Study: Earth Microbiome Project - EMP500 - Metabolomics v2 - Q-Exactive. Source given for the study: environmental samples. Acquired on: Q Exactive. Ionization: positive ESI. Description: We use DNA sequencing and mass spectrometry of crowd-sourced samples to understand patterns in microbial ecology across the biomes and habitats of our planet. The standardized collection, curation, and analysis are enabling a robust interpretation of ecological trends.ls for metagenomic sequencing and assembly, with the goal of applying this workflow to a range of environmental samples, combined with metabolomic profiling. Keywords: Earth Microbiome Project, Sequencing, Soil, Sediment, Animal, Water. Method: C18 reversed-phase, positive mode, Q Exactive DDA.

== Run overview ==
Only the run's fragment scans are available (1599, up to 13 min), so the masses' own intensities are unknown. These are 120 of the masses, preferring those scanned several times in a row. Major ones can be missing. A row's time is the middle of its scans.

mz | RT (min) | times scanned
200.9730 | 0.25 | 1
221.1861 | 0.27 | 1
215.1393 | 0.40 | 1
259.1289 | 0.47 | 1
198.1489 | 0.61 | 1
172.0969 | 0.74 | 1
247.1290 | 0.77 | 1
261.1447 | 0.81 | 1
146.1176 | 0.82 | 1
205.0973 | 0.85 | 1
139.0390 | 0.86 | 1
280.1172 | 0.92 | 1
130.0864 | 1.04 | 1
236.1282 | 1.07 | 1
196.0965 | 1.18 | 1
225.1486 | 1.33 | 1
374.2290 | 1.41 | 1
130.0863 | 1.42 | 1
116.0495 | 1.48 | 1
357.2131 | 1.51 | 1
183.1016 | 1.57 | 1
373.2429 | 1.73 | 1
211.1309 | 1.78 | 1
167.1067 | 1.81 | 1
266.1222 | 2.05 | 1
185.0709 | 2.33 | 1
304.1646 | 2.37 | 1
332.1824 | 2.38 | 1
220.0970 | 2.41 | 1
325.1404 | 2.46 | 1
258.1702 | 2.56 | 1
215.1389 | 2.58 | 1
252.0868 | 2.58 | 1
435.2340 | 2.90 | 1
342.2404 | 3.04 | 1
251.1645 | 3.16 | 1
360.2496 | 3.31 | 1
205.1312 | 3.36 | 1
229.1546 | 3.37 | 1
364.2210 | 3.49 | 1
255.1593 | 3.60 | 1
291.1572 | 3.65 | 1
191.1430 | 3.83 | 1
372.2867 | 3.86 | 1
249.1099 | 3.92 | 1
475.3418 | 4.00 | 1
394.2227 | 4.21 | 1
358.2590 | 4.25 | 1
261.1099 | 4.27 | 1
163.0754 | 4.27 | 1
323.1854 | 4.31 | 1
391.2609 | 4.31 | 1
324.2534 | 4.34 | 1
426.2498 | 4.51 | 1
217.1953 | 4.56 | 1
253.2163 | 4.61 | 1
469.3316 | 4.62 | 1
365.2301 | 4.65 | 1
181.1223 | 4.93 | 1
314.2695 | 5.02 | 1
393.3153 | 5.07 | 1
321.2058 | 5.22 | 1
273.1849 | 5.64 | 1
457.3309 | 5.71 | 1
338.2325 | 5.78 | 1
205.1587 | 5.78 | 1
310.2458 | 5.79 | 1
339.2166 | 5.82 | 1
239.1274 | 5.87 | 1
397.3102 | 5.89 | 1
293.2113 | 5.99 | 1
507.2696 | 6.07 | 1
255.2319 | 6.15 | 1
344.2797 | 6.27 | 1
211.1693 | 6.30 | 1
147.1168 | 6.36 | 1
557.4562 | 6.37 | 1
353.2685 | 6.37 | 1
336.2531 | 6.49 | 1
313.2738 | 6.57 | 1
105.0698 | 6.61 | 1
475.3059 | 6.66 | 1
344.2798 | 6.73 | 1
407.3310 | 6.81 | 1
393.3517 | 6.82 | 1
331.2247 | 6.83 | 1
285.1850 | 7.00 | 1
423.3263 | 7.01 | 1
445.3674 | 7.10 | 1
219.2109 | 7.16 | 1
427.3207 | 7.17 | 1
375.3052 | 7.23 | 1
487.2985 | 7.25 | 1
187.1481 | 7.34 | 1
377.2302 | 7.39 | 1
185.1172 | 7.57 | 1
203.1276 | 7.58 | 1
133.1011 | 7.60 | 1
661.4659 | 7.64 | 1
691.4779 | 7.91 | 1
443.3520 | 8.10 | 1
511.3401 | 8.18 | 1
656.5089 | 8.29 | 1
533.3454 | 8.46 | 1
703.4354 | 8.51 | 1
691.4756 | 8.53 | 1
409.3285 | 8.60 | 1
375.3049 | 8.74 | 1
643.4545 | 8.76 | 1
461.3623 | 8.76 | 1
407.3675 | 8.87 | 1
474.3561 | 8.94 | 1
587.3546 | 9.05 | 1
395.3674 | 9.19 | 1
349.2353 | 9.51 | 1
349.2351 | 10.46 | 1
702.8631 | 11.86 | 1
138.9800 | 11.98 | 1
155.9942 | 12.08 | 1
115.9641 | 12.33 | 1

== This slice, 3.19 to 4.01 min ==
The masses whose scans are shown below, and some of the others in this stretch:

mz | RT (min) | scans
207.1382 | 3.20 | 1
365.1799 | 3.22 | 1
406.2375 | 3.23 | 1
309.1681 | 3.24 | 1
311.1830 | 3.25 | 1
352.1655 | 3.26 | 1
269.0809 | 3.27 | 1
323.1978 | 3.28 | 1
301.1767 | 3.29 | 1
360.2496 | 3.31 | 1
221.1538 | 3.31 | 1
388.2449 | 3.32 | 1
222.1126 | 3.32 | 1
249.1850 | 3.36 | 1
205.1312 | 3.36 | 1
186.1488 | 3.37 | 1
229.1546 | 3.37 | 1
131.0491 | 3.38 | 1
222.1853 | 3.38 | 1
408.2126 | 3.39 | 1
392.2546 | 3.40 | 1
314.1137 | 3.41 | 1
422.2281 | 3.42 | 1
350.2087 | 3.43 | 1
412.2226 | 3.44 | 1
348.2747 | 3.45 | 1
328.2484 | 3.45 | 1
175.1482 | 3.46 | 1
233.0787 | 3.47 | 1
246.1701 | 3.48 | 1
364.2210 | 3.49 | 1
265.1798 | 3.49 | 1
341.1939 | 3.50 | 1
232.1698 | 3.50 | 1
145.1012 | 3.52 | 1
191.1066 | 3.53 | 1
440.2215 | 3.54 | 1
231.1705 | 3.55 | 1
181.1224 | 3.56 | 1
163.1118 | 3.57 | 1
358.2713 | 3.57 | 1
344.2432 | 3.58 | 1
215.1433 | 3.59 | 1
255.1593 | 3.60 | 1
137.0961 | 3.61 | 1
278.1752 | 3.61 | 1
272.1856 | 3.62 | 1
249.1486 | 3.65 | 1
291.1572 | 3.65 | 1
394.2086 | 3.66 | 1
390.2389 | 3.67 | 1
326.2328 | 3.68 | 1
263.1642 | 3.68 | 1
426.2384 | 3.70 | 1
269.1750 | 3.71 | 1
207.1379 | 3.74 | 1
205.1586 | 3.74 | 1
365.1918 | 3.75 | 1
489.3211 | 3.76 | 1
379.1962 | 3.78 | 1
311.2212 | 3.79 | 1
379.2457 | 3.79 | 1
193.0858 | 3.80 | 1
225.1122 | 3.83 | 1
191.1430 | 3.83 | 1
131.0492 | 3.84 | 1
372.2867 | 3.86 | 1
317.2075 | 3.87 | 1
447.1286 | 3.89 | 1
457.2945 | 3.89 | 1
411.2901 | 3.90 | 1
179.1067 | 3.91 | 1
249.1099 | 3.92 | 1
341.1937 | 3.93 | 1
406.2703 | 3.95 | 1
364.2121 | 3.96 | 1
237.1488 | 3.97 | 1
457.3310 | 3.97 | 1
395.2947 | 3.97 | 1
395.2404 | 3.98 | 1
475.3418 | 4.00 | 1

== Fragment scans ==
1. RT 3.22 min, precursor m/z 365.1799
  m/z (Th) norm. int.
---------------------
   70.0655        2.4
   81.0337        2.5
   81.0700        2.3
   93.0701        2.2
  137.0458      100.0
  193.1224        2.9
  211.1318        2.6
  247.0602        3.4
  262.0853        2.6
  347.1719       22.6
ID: By mass alone: 137.0458 C5H5N4O+. Formula candidates: C15H26N4NaO5+, score 0.14.

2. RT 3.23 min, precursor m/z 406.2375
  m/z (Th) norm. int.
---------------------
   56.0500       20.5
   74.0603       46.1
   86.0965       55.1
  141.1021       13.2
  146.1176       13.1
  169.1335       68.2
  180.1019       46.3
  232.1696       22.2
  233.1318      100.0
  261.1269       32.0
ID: Likely formula C18H35N3O5S ([M+H]+, ion C18H36N3O5S+). Likely class: Polypeptides.
Annotated peaks:
  56.0500 C3H6N+
  74.0603 C3H8NO+
  86.0965 C5H12N+
  141.1021 C7H13N2O+
  146.1176 C7H16NO2+
  169.1335 C9H17N2O+
  180.1019 C10H14NO2+
  232.1696 C15H22NO+
  233.1318 C10H21N2O2S+
  261.1269 C11H21N2O3S+

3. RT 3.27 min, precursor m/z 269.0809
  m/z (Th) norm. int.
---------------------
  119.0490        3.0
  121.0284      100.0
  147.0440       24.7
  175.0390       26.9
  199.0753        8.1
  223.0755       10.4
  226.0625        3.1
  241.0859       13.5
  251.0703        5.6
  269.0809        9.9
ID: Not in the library, but it fragments like 2',4-Dihydroxychalcone (O=C(C=Cc1ccc(O)cc1)c1ccccc1O) offset by +27.9949 = +CO. 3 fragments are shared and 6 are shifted. So [M+H]+ of C16H12O4. The link is tentative.
Annotated peaks:
  119.0490 C8H7O+
  121.0284 C7H5O2+
  147.0440 C9H7O2+
  175.0390 C10H7O3+
  223.0755 C15H11O2+
  241.0859 C15H13O3+
  251.0703 C16H11O3+
  269.0809 precursor

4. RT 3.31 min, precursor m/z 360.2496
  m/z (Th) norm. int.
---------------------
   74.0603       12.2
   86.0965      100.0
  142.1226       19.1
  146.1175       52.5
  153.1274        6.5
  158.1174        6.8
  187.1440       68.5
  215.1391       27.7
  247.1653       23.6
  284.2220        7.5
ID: Likely formula C17H33N3O5 ([M+H]+, ion C17H34N3O5+). Likely class: Polypeptides.
Annotated peaks:
  74.0603 C3H8NO+
  86.0965 C5H12N+
  142.1226 C8H16NO+
  146.1175 C7H16NO2+
  153.1274 C10H17O+
  158.1174 C8H16NO2+
  187.1440 C9H19N2O2+
  215.1391 C10H19N2O3+
  247.1653 C11H23N2O4+
  284.2220 C16H30NO3+

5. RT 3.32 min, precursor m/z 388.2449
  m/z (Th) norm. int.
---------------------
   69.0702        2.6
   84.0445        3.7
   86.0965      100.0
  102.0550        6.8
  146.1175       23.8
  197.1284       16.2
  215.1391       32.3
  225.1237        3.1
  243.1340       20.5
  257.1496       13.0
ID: Likely formula C18H33N3O6 ([M+H]+, ion C18H34N3O6+). Likely class: Polypeptides.
Annotated peaks:
  86.0965 C5H12N+
  102.0550 C4H8NO2+
  146.1175 C7H16NO2+
  197.1284 C10H17N2O2+
  215.1391 C10H19N2O3+
  243.1340 C11H19N2O4+
  257.1496 C12H21N2O4+

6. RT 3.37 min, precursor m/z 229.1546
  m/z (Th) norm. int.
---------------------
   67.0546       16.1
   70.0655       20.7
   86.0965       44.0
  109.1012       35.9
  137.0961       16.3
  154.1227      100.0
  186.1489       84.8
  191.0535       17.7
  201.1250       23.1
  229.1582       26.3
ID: Likely formula C11H20N2O3 ([M+H]+, ion C11H21N2O3+). Likely class: Carboxylic acids and derivatives.
Annotated peaks:
  67.0546 C5H7+
  70.0655 C4H8N+
  86.0965 C5H12N+
  109.1012 C8H13+
  137.0961 C9H13O+
  154.1227 C9H16NO+
  186.1489 C10H20NO2+

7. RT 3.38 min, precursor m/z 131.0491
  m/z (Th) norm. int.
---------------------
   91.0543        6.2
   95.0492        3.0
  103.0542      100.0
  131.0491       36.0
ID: Ion formula C9H7O+; adduct and structure open.
Annotated peaks:
  103.0542 C8H7+
  131.0491 precursor
Chance of each structure for C9H8O2 [M+H-H2O]+:
  Cinnamic acid, O=C(O)C=Cc1ccccc1: 0.22
  none of these: 0.78

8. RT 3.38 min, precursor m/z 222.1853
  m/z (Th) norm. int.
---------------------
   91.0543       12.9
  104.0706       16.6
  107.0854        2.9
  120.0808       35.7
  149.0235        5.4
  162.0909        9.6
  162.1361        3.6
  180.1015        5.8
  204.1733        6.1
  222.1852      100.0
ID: Ion formula C14H24NO+; adduct and structure open.
Annotated peaks:
  91.0543 C7H7+
  107.0854 C8H11+
  120.0808 C8H10N+
  222.1852 precursor
Chance of each structure for C14H23NO [M+H]+:
  N-(3,5-dimethyl-1-adamantyl)acetamide, CC(=O)NC12CC3CC(C)(CC(C)(C3)C1)C2: 0.14
  none of these: 0.86

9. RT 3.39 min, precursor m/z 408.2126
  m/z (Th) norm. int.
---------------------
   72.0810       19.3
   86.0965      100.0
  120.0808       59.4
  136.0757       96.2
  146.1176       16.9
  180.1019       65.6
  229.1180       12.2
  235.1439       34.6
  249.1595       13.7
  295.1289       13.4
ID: Likely formula C20H29N3O6 ([M+H]+, ion C20H30N3O6+).
Annotated peaks:
  72.0810 C4H10N+
  86.0965 C5H12N+
  120.0808 C8H10N+
  136.0757 C8H10NO+
  146.1176 C7H16NO2+
  180.1019 C10H14NO2+
  229.1180 C10H17N2O4+
  235.1439 C13H19N2O2+
  249.1595 C14H21N2O2+
  295.1289 C14H19N2O5+

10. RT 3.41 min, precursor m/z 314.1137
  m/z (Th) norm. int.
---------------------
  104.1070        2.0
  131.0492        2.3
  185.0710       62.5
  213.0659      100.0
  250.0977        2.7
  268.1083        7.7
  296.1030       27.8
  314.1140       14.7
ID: Tentatively CC(O)C(NC(=O)c1cc2c(cn1)[nH]c1ccccc12)C(=O)O (C16H15N3O4, [M+H]+).
Annotated peaks:
  185.0710 C11H9N2O+
  213.0659 C12H9N2O2+
  268.1083 C15H14N3O2+
  296.1030 C16H14N3O3+
  314.1140 precursor
Chance of each structure for C16H15N3O4 [M+H]+:
  CC(O)C(NC(=O)c1cc2c(cn1)[nH]c1ccccc12)C(=O)O: 0.64
  none of these: 0.36

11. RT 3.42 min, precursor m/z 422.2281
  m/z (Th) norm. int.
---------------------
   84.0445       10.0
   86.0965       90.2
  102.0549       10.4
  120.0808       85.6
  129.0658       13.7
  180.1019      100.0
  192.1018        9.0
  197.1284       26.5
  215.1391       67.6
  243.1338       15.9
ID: Likely formula C21H31N3O6 ([M+H]+, ion C21H32N3O6+). Likely class: Polypeptides.
Annotated peaks:
  84.0445 C4H6NO+
  86.0965 C5H12N+
  102.0549 C4H8NO2+
  120.0808 C8H10N+
  129.0658 C5H9N2O2+
  180.1019 C10H14NO2+
  192.1018 C11H14NO2+
  197.1284 C10H17N2O2+
  215.1391 C10H19N2O3+
  243.1338 C11H19N2O4+

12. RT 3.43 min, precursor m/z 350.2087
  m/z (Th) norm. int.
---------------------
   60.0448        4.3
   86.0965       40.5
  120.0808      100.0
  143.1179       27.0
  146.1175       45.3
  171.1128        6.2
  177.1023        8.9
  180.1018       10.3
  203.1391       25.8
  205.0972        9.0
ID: Likely formula C18H27N3O4 ([M+H]+, ion C18H28N3O4+).
Annotated peaks:
  60.0448 C2H6NO+
  86.0965 C5H12N+
  120.0808 C8H10N+
  143.1179 C7H15N2O+
  146.1175 C7H16NO2+
  171.1128 C8H15N2O2+
  177.1023 C10H13N2O+
  180.1018 C10H14NO2+
  203.1391 C9H19N2O3+
  205.0972 C11H13N2O2+

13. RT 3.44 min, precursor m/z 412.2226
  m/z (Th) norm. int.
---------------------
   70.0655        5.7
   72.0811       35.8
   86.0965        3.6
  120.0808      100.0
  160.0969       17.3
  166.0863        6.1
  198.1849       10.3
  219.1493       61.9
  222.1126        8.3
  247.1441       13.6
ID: Likely formula C23H29N3O4 ([M+H]+, ion C23H30N3O4+).
Annotated peaks:
  70.0655 C4H8N+
  72.0811 C4H10N+
  120.0808 C8H10N+
  160.0969 C7H14NO3+
  166.0863 C9H12NO2+
  198.1849 C12H24NO+
  219.1493 C13H19N2O+
  222.1126 C12H16NO3+
  247.1441 C14H19N2O2+

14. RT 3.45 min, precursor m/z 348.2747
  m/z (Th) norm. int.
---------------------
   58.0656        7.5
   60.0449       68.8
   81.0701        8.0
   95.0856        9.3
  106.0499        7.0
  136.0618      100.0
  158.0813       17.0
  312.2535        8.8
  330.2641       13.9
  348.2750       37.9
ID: Best ion formula, uncertain: C18H38NO5+. This ion alone may not settle the call.

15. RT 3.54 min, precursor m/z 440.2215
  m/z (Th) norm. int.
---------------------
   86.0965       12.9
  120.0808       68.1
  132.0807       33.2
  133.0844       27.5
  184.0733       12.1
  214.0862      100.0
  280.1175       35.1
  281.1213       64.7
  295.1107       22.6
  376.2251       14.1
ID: Formula candidates: C21H34N3O5S+, score 0.53. Top candidate: [M+H]+ of C21H33N3O5S. If C21H34N3O5S+: assigned product ions: 295.1107 C14H19N2O3S+, 281.1213 C15H21O3S+, 280.1175 C14H18NO5+, 132.0807 C9H10N+, 120.0808 C8H10N+, 86.0965 C5H12N+.

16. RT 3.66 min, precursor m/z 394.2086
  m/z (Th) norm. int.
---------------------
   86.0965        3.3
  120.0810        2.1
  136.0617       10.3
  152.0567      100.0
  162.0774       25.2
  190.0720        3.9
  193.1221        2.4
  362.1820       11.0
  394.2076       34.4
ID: Likely formula C18H27N5O5 ([M+H]+, ion C18H28N5O5+). Likely class: Purine nucleosides.
Annotated peaks:
  136.0617 C5H6N5+
  152.0567 C5H6N5O+
  162.0774 C7H8N5+
  362.1820 C17H24N5O4+
  394.2076 precursor
Chance of each structure for C18H27N5O5 [M+H]+:
  CCCCCCCC(=O)Nc1nc2c(ncn2C2CC(O)C(CO)O2)c(=O)[nH]1 (in silico): 0.15
  CCCCCCCC(=O)C1(n2cnc3c(=O)[nH]c(N)nc32)CC(O)C(CO)O1: 0.04
  Nc1nc2c(ncn2CCC(CO)(CO)COC(=O)C2CCCCC2)c(=O)[nH]1: 0.04
  none of these: 0.77

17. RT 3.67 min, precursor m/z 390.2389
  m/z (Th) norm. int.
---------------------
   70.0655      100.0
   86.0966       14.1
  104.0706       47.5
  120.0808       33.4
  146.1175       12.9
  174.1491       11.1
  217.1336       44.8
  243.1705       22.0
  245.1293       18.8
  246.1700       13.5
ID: Likely formula C21H31N3O4 ([M+H]+, ion C21H32N3O4+). Likely class: Polypeptides.
Annotated peaks:
  70.0655 C4H8N+
  86.0966 C5H12N+
  104.0706 C4H10NO2+
  120.0808 C8H10N+
  146.1175 C7H16NO2+
  174.1491 C9H20NO2+
  217.1336 C13H17N2O+
  243.1705 C12H23N2O3+
  245.1293 C14H17N2O2+
  246.1700 C12H24NO4+
Chance of each structure for C21H31N3O4 [M+H]+:
  COC(=O)C(CC(C)C)NC(=O)C1CCCN1C(=O)C(N)Cc1ccccc1 (in silico): 0.12
  CCC(C)C(NC(=O)C1CCCN1C(=O)C(N)Cc1ccccc1)C(=O)OC (in silico): 0.06
  none of these: 0.82

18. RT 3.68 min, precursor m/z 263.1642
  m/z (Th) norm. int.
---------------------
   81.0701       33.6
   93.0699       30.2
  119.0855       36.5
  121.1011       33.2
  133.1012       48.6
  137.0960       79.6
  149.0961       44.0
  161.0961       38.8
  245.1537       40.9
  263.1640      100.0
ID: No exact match. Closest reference: Isopetasol, CC(C)=C1CC2(C)C(=CC1=O)CCC(O)C2C ([M+H]+ 235.1693), shifted by +27.9949 (+CO). 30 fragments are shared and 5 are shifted. Likely C16H22O3, observed as [M+H]+. Treat the relationship as a lead only.
Annotated peaks:
  81.0701 C6H9+
  93.0699 C7H9+
  119.0855 C9H11+
  137.0960 C9H13O+
  149.0961 C10H13O+
  161.0961 C11H13O+
  245.1537 C16H21O2+
  263.1640 precursor

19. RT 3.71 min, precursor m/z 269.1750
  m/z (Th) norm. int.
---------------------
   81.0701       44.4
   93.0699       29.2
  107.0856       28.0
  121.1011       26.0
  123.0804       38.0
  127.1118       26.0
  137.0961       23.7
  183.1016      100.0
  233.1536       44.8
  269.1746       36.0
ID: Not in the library, but it fragments like 1-methyl-4-(6-methylhept-5-en-2-yl)-2,3-dioxabicyclo[2.2.2]oct-5-ene (CC(C)=CCCC(C)C12C=CC(C)(CC1)OO2) offset by +31.9898 = +O2. (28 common, 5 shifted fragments) Ion C15H25O4+, neutral C15H24O4. The scaffold is a hypothesis.
Annotated peaks:
  81.0701 C6H9+
  93.0699 C7H9+
  107.0856 C8H11+
  123.0804 C8H11O+
  183.1016 C10H15O3+
  233.1536 C15H21O2+
  269.1746 precursor

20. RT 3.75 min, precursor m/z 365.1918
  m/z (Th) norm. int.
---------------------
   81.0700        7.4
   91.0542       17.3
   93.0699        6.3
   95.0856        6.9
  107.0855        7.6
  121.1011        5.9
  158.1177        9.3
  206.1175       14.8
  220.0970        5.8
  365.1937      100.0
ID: C15H29N2O8+ fits the precursor's mass; [M+H]+ of C15H28N2O8. Structure not assigned.
Annotated peaks:
  81.0700 C6H9+
  91.0542 C7H7+
  93.0699 C7H9+
  95.0856 C7H11+
  107.0855 C8H11+
  158.1177 C8H16NO2+
  206.1175 C12H16NO2+
  220.0970 C12H14NO3+
  365.1937 precursor

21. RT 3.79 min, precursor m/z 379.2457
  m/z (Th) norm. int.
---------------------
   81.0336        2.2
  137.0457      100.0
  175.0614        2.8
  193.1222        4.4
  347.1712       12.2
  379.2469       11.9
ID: Best ion formula, uncertain: C20H36NaO5+. This ion alone may not settle the call.

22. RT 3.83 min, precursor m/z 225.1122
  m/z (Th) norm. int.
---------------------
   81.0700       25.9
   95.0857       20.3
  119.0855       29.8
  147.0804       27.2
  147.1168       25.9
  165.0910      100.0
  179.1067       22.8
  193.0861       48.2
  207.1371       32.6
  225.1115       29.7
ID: Likely formula C12H16O4 ([M+H]+, ion C12H17O4+).
Annotated peaks:
  81.0700 C6H9+
  95.0857 C7H11+
  119.0855 C9H11+
  147.0804 C10H11O+
  165.0910 C10H13O2+
  179.1067 C11H15O2+
  193.0861 C11H13O3+
  225.1115 precursor

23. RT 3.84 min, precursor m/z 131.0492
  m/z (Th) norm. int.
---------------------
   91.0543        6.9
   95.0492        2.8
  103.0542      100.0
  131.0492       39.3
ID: Ion formula C9H7O+; adduct and structure open.
Annotated peaks:
  103.0542 C8H7+
  131.0492 precursor

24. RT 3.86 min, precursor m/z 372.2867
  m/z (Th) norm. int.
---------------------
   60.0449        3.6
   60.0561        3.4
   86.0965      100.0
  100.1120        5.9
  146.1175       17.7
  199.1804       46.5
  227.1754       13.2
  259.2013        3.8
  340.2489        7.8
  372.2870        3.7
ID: Likely formula C19H37N3O4 ([M+H]+, ion C19H38N3O4+).
Annotated peaks:
  86.0965 C5H12N+
  100.1120 C6H14N+
  146.1175 C7H16NO2+
  199.1804 C11H23N2O+
  227.1754 C12H23N2O2+
  372.2870 precursor

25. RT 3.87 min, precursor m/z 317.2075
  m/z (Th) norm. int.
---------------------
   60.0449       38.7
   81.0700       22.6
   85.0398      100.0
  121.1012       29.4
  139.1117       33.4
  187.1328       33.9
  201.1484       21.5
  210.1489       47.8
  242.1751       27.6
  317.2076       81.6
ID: Best ion formula, uncertain: C18H30NaO3+. This ion alone may not settle the call.

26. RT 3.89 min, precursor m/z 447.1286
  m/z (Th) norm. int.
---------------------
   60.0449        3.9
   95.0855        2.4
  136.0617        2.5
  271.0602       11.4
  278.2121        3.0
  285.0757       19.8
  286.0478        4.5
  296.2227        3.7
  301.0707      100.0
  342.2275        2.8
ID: Likely formula C22H22O10 ([M+H]+, ion C22H23O10+).
Annotated peaks:
  271.0602 C15H11O5+
  285.0757 C16H13O5+
  301.0707 C16H13O6+

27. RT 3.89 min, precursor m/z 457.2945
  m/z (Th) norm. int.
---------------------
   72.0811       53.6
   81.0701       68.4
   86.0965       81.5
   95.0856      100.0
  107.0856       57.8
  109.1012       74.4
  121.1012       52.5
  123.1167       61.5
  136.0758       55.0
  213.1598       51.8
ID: By mass alone: 136.0758 C8H10NO+, 123.1167 C9H15+, 109.1012 C8H13+, 107.0856 C8H11+, 95.0856 C7H11+, 86.0965 C5H12N+, 81.0701 C6H9+, 72.0811 C4H10N+. Often a marker: 136.0758 (tyrosine immonium), 86.0965 (leucine or isoleucine immonium); isomers are possible.

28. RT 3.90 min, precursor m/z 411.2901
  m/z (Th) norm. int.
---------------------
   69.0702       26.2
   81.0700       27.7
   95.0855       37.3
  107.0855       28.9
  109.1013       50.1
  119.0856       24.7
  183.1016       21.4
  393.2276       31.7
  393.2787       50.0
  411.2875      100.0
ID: Precursor loses H2O to 393.2787. By mass alone: 119.0856 C9H11+, 109.1013 C8H13+, 107.0855 C8H11+, 95.0855 C7H11+, 81.0700 C6H9+, 69.0702 C5H9+.

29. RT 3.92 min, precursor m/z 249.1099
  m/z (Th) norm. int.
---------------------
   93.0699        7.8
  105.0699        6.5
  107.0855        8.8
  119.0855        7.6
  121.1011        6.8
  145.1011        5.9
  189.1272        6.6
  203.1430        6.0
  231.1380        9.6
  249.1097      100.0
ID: Likely formula C12H18O4 ([M+Na]+, ion C12H18NaO4+). This scan alone may not settle the call.
Annotated peaks:
  93.0699 C7H9+
  105.0699 C8H9+
  107.0855 C8H11+
  119.0855 C9H11+
  249.1097 precursor

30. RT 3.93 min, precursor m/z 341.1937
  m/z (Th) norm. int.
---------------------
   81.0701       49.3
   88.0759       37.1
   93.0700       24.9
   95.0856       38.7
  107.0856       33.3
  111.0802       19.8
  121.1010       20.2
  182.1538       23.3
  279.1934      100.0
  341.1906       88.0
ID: By mass alone: 111.0802 C7H11O+, 107.0856 C8H11+, 95.0856 C7H11+, 93.0700 C7H9+, 88.0759 C4H10NO+, 81.0701 C6H9+.

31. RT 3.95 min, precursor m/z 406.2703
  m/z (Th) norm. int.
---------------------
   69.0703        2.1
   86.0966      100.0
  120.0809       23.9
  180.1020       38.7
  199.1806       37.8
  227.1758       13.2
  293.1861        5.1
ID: Likely formula C22H35N3O4 ([M+H]+, ion C22H36N3O4+). Likely class: Polypeptides.
Annotated peaks:
  86.0966 C5H12N+
  120.0809 C8H10N+
  180.1020 C10H14NO2+
  199.1806 C11H23N2O+
  227.1758 C12H23N2O2+
  293.1861 C16H25N2O3+
Chance of each structure for C22H35N3O4 [M+H]+:
  COC(=O)C(Cc1ccccc1)NC(=O)C(CC(C)C)NC(=O)C(N)CC(C)C (in silico): 0.19
  none of these: 0.81

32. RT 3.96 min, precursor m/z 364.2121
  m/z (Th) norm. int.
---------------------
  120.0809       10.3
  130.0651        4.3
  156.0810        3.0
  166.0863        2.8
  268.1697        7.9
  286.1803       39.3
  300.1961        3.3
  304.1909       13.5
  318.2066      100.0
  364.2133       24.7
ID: Likely formula C20H29NO5 ([M+H]+, ion C20H30NO5+). Likely class: Carboxylic acids and derivatives.
Annotated peaks:
  120.0809 C8H10N+
  130.0651 C9H8N+
  268.1697 C18H22NO+
  286.1803 C18H24NO2+
  304.1909 C18H26NO3+
  318.2066 C19H28NO3+
  364.2133 precursor

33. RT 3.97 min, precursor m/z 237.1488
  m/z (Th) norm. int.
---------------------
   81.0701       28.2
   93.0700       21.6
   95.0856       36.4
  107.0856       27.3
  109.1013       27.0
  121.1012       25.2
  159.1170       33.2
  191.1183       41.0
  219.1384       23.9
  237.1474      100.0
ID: Ion formula C14H21O3+; adduct and structure open.
Annotated peaks:
  81.0701 C6H9+
  93.0700 C7H9+
  95.0856 C7H11+
  107.0856 C8H11+
  109.1013 C8H13+
  159.1170 C12H15+
  219.1384 C14H19O2+
  237.1474 precursor

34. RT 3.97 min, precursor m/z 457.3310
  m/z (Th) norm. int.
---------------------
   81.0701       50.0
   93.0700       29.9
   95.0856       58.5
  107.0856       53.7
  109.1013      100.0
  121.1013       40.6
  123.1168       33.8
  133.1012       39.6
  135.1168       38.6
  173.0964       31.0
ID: By mass alone: 123.1168 C9H15+, 109.1013 C8H13+, 107.0856 C8H11+, 95.0856 C7H11+, 93.0700 C7H9+, 81.0701 C6H9+.

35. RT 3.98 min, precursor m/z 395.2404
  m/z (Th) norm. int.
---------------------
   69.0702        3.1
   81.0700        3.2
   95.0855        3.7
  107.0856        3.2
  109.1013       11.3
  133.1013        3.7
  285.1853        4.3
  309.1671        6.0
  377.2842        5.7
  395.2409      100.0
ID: Likely formula C20H36O6 ([M+Na]+, ion C20H36NaO6+). This scan alone may not settle the call.
Annotated peaks:
  69.0702 C5H9+
  81.0700 C6H9+
  95.0855 C7H11+
  107.0856 C8H11+
  109.1013 C8H13+
  285.1853 C19H25O2+
  309.1671 C15H26NaO5+
  395.2409 precursor

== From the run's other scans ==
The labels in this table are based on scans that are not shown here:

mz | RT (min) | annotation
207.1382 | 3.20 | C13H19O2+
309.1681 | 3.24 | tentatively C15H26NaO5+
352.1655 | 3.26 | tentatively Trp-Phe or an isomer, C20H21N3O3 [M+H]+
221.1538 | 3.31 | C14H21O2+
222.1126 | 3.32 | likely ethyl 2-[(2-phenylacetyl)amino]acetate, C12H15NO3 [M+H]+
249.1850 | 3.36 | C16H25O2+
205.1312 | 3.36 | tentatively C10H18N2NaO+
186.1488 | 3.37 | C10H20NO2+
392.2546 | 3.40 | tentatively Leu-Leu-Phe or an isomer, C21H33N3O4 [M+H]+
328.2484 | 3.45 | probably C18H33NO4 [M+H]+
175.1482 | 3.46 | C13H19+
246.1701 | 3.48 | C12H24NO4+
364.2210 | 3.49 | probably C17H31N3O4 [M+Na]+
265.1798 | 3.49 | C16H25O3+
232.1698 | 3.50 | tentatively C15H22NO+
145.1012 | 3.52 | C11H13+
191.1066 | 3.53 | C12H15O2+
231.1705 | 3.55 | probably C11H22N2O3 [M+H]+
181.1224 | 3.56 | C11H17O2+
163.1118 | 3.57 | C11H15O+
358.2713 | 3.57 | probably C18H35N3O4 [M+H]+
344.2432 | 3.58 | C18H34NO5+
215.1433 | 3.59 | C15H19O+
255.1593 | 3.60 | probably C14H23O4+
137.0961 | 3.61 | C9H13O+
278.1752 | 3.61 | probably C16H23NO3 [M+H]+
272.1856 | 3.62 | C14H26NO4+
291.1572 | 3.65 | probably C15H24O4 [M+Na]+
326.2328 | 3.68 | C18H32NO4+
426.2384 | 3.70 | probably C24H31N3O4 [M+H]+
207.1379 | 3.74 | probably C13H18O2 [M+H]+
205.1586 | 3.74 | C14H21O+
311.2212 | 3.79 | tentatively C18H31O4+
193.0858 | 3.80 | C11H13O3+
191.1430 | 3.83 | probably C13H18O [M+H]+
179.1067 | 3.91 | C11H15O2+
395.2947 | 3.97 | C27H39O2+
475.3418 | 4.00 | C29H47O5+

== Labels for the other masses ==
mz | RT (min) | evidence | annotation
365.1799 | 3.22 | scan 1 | not assigned
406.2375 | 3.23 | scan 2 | probably C18H35N3O5S [M+H]+
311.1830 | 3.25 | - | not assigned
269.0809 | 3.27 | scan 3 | probably C16H12O4 [M+H]+
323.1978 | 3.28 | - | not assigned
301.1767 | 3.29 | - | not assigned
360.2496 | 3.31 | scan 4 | probably C17H33N3O5 [M+H]+
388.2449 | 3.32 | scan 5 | probably C18H33N3O6 [M+H]+
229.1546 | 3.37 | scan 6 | probably C11H20N2O3 [M+H]+
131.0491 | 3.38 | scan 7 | C9H7O+
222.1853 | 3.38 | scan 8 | C14H24NO+
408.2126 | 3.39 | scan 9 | probably C20H29N3O6 [M+H]+
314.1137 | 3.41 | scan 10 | tentatively CC(O)C(NC(=O)c1cc2c(cn1)[nH]c1ccccc12)C(=O)O, C16H15N3O4 [M+H]+
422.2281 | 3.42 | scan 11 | probably C21H31N3O6 [M+H]+
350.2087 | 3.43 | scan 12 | probably C18H27N3O4 [M+H]+
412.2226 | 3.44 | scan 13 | probably C23H29N3O4 [M+H]+
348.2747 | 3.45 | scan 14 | tentatively C18H38NO5+
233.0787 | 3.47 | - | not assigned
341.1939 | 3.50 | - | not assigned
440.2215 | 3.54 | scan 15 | not assigned
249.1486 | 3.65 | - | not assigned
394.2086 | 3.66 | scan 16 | probably C18H27N5O5 [M+H]+
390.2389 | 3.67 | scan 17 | probably C21H31N3O4 [M+H]+
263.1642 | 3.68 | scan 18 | probably C16H22O3 [M+H]+
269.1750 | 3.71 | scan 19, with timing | probably [M+H]+ of the molecule that gives 291.1572 (C15H24O4)
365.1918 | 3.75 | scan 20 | probably C15H28N2O8 [M+H]+
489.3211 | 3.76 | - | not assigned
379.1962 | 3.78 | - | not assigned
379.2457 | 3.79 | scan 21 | tentatively C20H36NaO5+
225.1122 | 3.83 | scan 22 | probably C12H16O4 [M+H]+
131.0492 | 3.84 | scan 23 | C9H7O+
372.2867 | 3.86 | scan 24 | probably C19H37N3O4 [M+H]+
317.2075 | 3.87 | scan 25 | tentatively C18H30NaO3+
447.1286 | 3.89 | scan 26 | probably C22H22O10 [M+H]+
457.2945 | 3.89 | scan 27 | not assigned
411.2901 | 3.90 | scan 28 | not assigned
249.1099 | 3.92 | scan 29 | probably C12H18O4 [M+Na]+
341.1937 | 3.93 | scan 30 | not assigned
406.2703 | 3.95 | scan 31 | probably C22H35N3O4 [M+H]+
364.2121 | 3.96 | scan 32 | probably C20H29NO5 [M+H]+
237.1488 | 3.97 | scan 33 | C14H21O3+
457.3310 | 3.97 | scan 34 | not assigned
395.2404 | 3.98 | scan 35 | probably C20H36O6 [M+Na]+

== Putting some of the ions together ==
- At 3.65 min, 2 masses probably come from one molecule, C15H24O4: 291.1572 [M+Na]+ and 269.1750 [M+H]+.